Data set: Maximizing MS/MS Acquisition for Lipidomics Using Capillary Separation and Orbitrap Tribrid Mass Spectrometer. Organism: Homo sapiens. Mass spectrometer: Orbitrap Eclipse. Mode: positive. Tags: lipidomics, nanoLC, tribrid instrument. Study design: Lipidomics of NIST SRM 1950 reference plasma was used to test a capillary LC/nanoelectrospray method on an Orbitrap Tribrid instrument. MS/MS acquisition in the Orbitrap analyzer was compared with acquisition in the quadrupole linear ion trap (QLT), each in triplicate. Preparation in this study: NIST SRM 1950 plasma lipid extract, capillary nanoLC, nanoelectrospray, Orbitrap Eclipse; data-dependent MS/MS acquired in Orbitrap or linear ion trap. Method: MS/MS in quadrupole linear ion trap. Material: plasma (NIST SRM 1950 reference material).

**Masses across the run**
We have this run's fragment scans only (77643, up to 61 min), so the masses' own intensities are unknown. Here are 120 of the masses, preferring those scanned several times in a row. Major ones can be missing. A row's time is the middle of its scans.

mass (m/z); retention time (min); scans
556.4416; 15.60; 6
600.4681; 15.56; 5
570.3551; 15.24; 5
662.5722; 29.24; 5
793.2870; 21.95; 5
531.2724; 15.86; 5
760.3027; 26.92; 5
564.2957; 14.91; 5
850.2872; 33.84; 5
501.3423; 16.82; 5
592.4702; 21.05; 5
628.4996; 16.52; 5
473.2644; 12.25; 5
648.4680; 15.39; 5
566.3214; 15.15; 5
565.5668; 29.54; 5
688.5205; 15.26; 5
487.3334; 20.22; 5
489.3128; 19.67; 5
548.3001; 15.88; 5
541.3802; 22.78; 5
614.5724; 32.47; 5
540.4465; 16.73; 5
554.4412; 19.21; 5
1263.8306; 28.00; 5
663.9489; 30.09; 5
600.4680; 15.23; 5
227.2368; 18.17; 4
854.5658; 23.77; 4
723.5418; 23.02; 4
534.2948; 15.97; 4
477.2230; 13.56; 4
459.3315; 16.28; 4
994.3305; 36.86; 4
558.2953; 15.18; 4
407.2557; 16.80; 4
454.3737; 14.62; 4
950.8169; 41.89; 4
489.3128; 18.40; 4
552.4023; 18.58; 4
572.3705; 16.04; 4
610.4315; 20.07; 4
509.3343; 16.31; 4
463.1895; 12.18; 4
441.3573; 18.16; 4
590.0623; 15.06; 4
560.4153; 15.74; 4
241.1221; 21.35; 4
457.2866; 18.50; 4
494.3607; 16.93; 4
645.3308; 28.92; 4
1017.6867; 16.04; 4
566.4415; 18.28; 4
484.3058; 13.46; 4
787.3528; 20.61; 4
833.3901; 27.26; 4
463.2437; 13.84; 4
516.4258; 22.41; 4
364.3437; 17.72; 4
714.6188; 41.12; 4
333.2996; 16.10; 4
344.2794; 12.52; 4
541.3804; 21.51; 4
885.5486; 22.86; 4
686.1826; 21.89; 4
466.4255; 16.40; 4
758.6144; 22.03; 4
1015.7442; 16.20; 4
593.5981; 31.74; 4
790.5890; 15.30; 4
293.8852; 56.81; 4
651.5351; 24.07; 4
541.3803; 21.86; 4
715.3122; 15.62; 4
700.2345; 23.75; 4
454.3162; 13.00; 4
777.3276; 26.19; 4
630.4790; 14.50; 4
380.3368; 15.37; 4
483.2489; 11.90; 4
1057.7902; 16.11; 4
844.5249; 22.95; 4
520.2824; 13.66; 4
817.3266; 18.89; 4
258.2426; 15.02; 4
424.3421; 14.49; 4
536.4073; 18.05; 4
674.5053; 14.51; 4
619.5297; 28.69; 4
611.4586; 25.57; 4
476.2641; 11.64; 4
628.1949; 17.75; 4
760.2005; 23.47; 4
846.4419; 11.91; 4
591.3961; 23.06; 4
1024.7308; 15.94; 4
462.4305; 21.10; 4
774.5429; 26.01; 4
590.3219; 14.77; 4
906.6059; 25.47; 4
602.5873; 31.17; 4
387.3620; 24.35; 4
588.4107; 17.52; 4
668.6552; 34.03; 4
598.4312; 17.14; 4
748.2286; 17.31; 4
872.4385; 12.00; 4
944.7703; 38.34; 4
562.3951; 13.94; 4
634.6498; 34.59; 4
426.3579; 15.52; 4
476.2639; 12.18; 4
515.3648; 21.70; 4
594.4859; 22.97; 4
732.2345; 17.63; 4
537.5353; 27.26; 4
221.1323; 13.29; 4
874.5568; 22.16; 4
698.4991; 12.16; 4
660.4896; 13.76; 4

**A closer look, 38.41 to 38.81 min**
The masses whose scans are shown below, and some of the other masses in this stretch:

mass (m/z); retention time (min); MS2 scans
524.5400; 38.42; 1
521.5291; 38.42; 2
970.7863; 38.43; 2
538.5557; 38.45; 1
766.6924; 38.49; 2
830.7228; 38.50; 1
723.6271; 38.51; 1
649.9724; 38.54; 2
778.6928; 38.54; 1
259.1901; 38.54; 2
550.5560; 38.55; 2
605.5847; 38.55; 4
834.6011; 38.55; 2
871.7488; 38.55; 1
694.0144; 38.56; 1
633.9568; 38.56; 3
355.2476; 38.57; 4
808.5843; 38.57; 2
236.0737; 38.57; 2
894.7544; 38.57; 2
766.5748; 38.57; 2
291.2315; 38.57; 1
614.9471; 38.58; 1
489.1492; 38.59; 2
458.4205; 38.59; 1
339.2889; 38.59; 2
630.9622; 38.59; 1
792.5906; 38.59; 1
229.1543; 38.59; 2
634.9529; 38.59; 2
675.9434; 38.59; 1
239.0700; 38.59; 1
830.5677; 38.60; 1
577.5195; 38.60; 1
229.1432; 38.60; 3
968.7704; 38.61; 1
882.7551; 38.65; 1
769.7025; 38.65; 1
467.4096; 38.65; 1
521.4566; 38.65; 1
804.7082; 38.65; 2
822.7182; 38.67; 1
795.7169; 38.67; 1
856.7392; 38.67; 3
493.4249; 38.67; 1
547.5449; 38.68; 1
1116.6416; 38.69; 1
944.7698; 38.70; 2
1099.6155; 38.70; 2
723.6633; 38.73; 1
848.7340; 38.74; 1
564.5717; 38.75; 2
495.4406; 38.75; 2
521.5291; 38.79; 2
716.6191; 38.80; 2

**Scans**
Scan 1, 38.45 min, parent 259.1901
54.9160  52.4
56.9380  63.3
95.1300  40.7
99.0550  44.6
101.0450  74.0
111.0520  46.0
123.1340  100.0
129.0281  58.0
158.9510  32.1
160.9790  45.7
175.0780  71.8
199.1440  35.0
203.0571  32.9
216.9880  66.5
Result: No annotation.

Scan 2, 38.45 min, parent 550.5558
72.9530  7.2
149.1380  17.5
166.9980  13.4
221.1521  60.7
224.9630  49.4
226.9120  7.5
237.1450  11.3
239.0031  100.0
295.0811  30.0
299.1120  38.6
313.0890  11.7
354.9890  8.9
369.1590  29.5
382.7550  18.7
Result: Best ion formula, uncertain: C36H72NO2+. Another ion of the same compound would help confirm this. Much of the strong signal is not assigned to this ion.

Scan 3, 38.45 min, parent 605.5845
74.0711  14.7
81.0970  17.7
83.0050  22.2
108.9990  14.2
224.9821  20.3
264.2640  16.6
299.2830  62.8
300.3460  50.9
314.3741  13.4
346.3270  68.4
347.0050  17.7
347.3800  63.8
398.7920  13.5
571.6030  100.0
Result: Unknown.

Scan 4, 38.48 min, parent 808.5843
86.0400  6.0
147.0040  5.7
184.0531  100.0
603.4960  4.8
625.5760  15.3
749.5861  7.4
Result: Best ion formula, uncertain: C46H83NO8P+. A better scan would help confirm this.

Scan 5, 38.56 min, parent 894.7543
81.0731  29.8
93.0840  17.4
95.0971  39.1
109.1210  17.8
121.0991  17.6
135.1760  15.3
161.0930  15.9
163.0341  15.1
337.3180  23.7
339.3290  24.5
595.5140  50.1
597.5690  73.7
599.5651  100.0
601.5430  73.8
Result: The ion is C57H100NO6+.

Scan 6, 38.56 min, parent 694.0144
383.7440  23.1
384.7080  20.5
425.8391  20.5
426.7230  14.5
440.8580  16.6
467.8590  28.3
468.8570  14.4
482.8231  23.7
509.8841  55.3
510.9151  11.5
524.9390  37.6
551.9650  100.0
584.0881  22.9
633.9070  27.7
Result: Reads as inorganic or metal-containing ion. Estimated probability 0.65.

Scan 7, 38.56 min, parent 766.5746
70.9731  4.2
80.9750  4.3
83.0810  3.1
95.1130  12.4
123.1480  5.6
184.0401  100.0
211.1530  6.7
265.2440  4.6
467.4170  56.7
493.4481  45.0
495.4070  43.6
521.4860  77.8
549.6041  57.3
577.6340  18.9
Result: Best ion formula, uncertain: C44H81NO7P+.

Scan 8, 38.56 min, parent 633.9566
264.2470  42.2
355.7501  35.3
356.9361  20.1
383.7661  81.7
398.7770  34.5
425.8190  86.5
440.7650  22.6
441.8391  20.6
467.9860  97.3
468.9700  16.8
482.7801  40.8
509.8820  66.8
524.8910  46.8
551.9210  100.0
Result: Reads as inorganic or metal-containing ion. Estimated probability 0.65.

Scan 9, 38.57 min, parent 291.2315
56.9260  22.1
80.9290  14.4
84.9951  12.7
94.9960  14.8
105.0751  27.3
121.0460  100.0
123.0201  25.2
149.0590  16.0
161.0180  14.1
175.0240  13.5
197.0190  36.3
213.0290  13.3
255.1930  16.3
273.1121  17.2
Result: Best ion formula, uncertain: C19H31O2+. A better scan would help confirm this. Much of the strong signal is not assigned to this ion.

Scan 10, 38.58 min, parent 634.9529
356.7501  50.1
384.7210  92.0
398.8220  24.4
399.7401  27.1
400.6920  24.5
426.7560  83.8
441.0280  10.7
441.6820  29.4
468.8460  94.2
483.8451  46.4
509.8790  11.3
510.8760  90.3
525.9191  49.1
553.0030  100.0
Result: Reads as inorganic or metal-containing ion. Estimated probability 0.65.

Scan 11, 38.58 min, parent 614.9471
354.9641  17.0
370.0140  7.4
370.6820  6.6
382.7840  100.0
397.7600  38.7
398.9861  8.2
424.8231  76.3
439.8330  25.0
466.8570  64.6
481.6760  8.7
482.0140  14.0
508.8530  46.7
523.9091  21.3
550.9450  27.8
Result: Reads as inorganic or metal-containing ion. Estimated probability 0.65.

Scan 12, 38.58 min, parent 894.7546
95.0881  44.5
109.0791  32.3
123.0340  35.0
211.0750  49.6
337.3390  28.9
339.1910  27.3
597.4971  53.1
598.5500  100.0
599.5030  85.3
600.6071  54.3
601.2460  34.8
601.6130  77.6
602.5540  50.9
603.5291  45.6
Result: The ion is C57H100NO6+.

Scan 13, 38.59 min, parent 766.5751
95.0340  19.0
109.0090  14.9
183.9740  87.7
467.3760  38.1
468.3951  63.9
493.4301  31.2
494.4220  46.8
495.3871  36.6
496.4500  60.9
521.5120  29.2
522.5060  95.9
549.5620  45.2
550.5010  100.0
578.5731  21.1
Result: Best ion formula, uncertain: C44H81NO7P+.

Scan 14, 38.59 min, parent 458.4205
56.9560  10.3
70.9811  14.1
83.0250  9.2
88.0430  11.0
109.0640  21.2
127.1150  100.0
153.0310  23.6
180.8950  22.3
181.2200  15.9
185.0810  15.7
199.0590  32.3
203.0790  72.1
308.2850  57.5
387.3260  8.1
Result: Best ion formula, uncertain: C27H56NO4+. Much of the strong signal is not assigned to this ion.

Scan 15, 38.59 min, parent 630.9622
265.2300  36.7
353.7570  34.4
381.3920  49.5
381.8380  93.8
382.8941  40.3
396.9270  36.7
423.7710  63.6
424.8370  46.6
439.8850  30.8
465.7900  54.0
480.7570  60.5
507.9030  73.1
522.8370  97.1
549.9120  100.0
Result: Reads as inorganic or metal-containing ion. Estimated probability 0.65.

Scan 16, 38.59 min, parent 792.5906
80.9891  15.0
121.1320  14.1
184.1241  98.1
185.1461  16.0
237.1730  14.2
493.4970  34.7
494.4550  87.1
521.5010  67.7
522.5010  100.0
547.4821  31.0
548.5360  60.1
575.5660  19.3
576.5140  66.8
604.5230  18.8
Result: Best ion formula, uncertain: C46H83NO7P+. Estimated probability 0.74.
Assigned peaks:
- 493.4970 = C33H65O2+
- 494.4550 = C31H60NO3+
- 522.5010 = C37H64N+
- 547.4821 = C32H68O4P+
- 576.5140 = C40H66NO+

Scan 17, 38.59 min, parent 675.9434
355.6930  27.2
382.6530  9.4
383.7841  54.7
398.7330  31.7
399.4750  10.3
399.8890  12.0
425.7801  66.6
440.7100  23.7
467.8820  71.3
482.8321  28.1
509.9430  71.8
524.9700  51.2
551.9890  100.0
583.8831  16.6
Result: Reads as inorganic or metal-containing ion. Estimated probability 0.65.

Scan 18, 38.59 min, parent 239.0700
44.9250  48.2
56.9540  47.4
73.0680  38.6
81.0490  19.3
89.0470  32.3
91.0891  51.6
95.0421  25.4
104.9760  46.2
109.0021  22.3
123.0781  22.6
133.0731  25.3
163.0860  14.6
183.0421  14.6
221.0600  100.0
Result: Best ion formula, uncertain: C15H11O3+. A better scan would help confirm this. Much of the strong signal is not assigned to this ion.

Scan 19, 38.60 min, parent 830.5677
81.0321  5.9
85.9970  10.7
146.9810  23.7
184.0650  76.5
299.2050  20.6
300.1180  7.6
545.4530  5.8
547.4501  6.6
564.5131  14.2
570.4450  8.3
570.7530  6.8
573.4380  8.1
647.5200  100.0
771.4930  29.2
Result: Best ion formula, uncertain: C46H82NNaO8P+. Estimated probability 0.57.
Assigned peaks:
- 146.9810 = C2H5NaO4P+
- 547.4501 = C38H59O2+
- 564.5131 = C39H66NO+
- 573.4380 = C34H63NaO3P+
- 771.4930 = C43H73NaO8P+ (loss of C3H9N)

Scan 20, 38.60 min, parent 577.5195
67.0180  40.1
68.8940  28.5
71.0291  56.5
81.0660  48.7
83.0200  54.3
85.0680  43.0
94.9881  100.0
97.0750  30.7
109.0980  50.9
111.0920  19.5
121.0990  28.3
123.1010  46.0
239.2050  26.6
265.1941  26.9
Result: Best ion formula, uncertain: C37H69O4+.

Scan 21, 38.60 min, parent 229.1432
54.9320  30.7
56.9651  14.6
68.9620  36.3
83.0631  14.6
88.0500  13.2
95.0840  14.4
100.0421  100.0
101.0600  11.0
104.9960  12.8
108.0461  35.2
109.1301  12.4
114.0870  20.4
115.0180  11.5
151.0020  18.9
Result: Best ion formula, uncertain: C12H21O4+. Another ion of the same compound would help confirm this. Much of the strong signal is not assigned to this ion.

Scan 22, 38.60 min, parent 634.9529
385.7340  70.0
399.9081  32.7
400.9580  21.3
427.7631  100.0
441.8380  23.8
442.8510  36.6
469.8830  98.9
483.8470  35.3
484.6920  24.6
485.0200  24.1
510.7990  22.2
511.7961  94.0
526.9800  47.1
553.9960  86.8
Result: Reads as inorganic or metal-containing ion. Estimated probability 0.65.

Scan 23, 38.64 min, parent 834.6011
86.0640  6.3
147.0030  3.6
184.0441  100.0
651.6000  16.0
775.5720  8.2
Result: Best ion formula, uncertain: C48H85NO8P+. A better scan would help confirm this.

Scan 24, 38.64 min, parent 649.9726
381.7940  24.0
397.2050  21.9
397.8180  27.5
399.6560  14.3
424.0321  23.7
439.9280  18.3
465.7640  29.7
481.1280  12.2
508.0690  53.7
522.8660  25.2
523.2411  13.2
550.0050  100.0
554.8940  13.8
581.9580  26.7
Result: Reads as inorganic or metal-containing ion. Estimated probability 0.65.

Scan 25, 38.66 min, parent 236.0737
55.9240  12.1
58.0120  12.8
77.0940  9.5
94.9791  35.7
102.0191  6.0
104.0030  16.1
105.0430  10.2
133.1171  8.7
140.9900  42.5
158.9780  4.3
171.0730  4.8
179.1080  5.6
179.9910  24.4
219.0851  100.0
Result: Best ion formula, uncertain: C12H14NO2S+. A better scan would help confirm this. Much of the strong signal is not assigned to this ion.

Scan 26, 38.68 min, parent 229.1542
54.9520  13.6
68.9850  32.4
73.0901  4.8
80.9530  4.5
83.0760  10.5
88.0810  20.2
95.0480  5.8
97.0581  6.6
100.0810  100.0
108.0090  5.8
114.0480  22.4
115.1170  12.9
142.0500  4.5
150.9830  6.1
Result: Best ion formula, uncertain: C11H21N2O3+. A better scan would help confirm this. Much of the strong signal is not assigned to this ion.

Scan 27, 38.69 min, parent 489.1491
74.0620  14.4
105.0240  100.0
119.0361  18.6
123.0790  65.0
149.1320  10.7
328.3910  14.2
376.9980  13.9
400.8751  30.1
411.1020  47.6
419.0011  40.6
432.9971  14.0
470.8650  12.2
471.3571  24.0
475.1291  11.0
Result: Precursor loses C6H6 to 411.1020.

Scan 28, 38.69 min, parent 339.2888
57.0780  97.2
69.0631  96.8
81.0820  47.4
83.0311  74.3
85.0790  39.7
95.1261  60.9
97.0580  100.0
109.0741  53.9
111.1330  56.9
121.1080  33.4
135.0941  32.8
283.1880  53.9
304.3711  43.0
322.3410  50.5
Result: No confident match or formula.

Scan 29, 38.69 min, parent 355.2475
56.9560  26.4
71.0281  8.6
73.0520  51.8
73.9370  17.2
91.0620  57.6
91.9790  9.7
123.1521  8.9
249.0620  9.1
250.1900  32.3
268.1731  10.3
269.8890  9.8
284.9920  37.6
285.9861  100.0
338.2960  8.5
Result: Best ion formula, uncertain: C20H35O5+. Another ion of the same compound would help confirm this. Much of the strong signal is not assigned to this ion.

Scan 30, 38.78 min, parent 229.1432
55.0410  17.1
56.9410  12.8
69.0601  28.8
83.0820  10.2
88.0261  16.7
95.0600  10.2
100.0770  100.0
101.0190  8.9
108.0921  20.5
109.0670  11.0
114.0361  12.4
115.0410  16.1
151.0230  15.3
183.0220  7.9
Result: Best ion formula, uncertain: C12H21O4+. Another ion of the same compound would help confirm this. Much of the strong signal is not assigned to this ion.

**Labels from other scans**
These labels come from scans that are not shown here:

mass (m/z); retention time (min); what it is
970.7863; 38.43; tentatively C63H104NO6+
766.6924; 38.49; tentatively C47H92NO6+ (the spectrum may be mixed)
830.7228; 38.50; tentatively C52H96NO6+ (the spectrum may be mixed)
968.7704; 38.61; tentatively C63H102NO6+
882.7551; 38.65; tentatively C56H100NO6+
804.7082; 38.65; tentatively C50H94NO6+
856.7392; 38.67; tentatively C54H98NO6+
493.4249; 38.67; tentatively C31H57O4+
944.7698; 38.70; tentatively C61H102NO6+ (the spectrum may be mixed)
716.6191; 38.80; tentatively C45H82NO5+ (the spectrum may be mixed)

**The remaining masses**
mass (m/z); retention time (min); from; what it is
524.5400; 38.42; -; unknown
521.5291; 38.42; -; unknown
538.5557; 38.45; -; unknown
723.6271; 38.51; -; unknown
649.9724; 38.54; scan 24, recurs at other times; probably an inorganic or metal-containing ion (perhaps background, or a peak's tail)
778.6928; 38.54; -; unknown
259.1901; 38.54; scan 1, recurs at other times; unknown (perhaps background, or a peak's tail)
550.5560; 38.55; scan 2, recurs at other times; tentatively C36H72NO2+ (the spectrum may be mixed) (perhaps background, or a peak's tail)
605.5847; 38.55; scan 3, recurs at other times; unknown (perhaps background, or a peak's tail)
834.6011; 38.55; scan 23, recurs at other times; tentatively C48H85NO8P+ (perhaps background, or a peak's tail)
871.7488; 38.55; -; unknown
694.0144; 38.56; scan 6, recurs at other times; probably an inorganic or metal-containing ion (perhaps background, or a peak's tail)
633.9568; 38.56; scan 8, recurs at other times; probably an inorganic or metal-containing ion (perhaps background, or a peak's tail)
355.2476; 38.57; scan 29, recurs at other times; tentatively C20H35O5+ (the spectrum may be mixed) (perhaps background, or a peak's tail)
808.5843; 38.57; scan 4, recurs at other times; tentatively C46H83NO8P+ (perhaps background, or a peak's tail)
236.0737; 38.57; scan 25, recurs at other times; tentatively C12H14NO2S+ (the spectrum may be mixed) (perhaps background, or a peak's tail)
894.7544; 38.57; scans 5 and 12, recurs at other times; probably C57H100NO6+ (perhaps background, or a peak's tail)
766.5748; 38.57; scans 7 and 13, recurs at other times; tentatively C44H81NO7P+ (perhaps background, or a peak's tail)
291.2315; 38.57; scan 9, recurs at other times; tentatively C19H31O2+ (the spectrum may be mixed) (perhaps background, or a peak's tail)
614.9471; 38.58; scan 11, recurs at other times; probably an inorganic or metal-containing ion (perhaps background, or a peak's tail)
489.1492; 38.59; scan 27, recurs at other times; unknown (perhaps background, or a peak's tail)
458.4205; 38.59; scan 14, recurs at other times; tentatively C27H56NO4+ (the spectrum may be mixed) (perhaps background, or a peak's tail)
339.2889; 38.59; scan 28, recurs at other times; unknown (perhaps background, or a peak's tail)
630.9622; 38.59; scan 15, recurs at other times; probably an inorganic or metal-containing ion (perhaps background, or a peak's tail)
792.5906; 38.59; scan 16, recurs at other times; tentatively C46H83NO7P+ (perhaps background, or a peak's tail)
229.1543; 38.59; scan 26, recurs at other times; tentatively C11H21N2O3+ (the spectrum may be mixed) (perhaps background, or a peak's tail)
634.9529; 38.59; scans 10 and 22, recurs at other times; probably an inorganic or metal-containing ion (perhaps background, or a peak's tail)
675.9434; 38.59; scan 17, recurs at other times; probably an inorganic or metal-containing ion (perhaps background, or a peak's tail)
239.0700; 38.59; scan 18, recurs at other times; tentatively C15H11O3+ (the spectrum may be mixed) (perhaps background, or a peak's tail)
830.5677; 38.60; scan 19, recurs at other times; tentatively C46H82NNaO8P+ (perhaps background, or a peak's tail)
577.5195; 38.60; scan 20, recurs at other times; tentatively C37H69O4+ (perhaps background, or a peak's tail)
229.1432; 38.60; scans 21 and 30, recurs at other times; tentatively C12H21O4+ (the spectrum may be mixed) (perhaps background, or a peak's tail)
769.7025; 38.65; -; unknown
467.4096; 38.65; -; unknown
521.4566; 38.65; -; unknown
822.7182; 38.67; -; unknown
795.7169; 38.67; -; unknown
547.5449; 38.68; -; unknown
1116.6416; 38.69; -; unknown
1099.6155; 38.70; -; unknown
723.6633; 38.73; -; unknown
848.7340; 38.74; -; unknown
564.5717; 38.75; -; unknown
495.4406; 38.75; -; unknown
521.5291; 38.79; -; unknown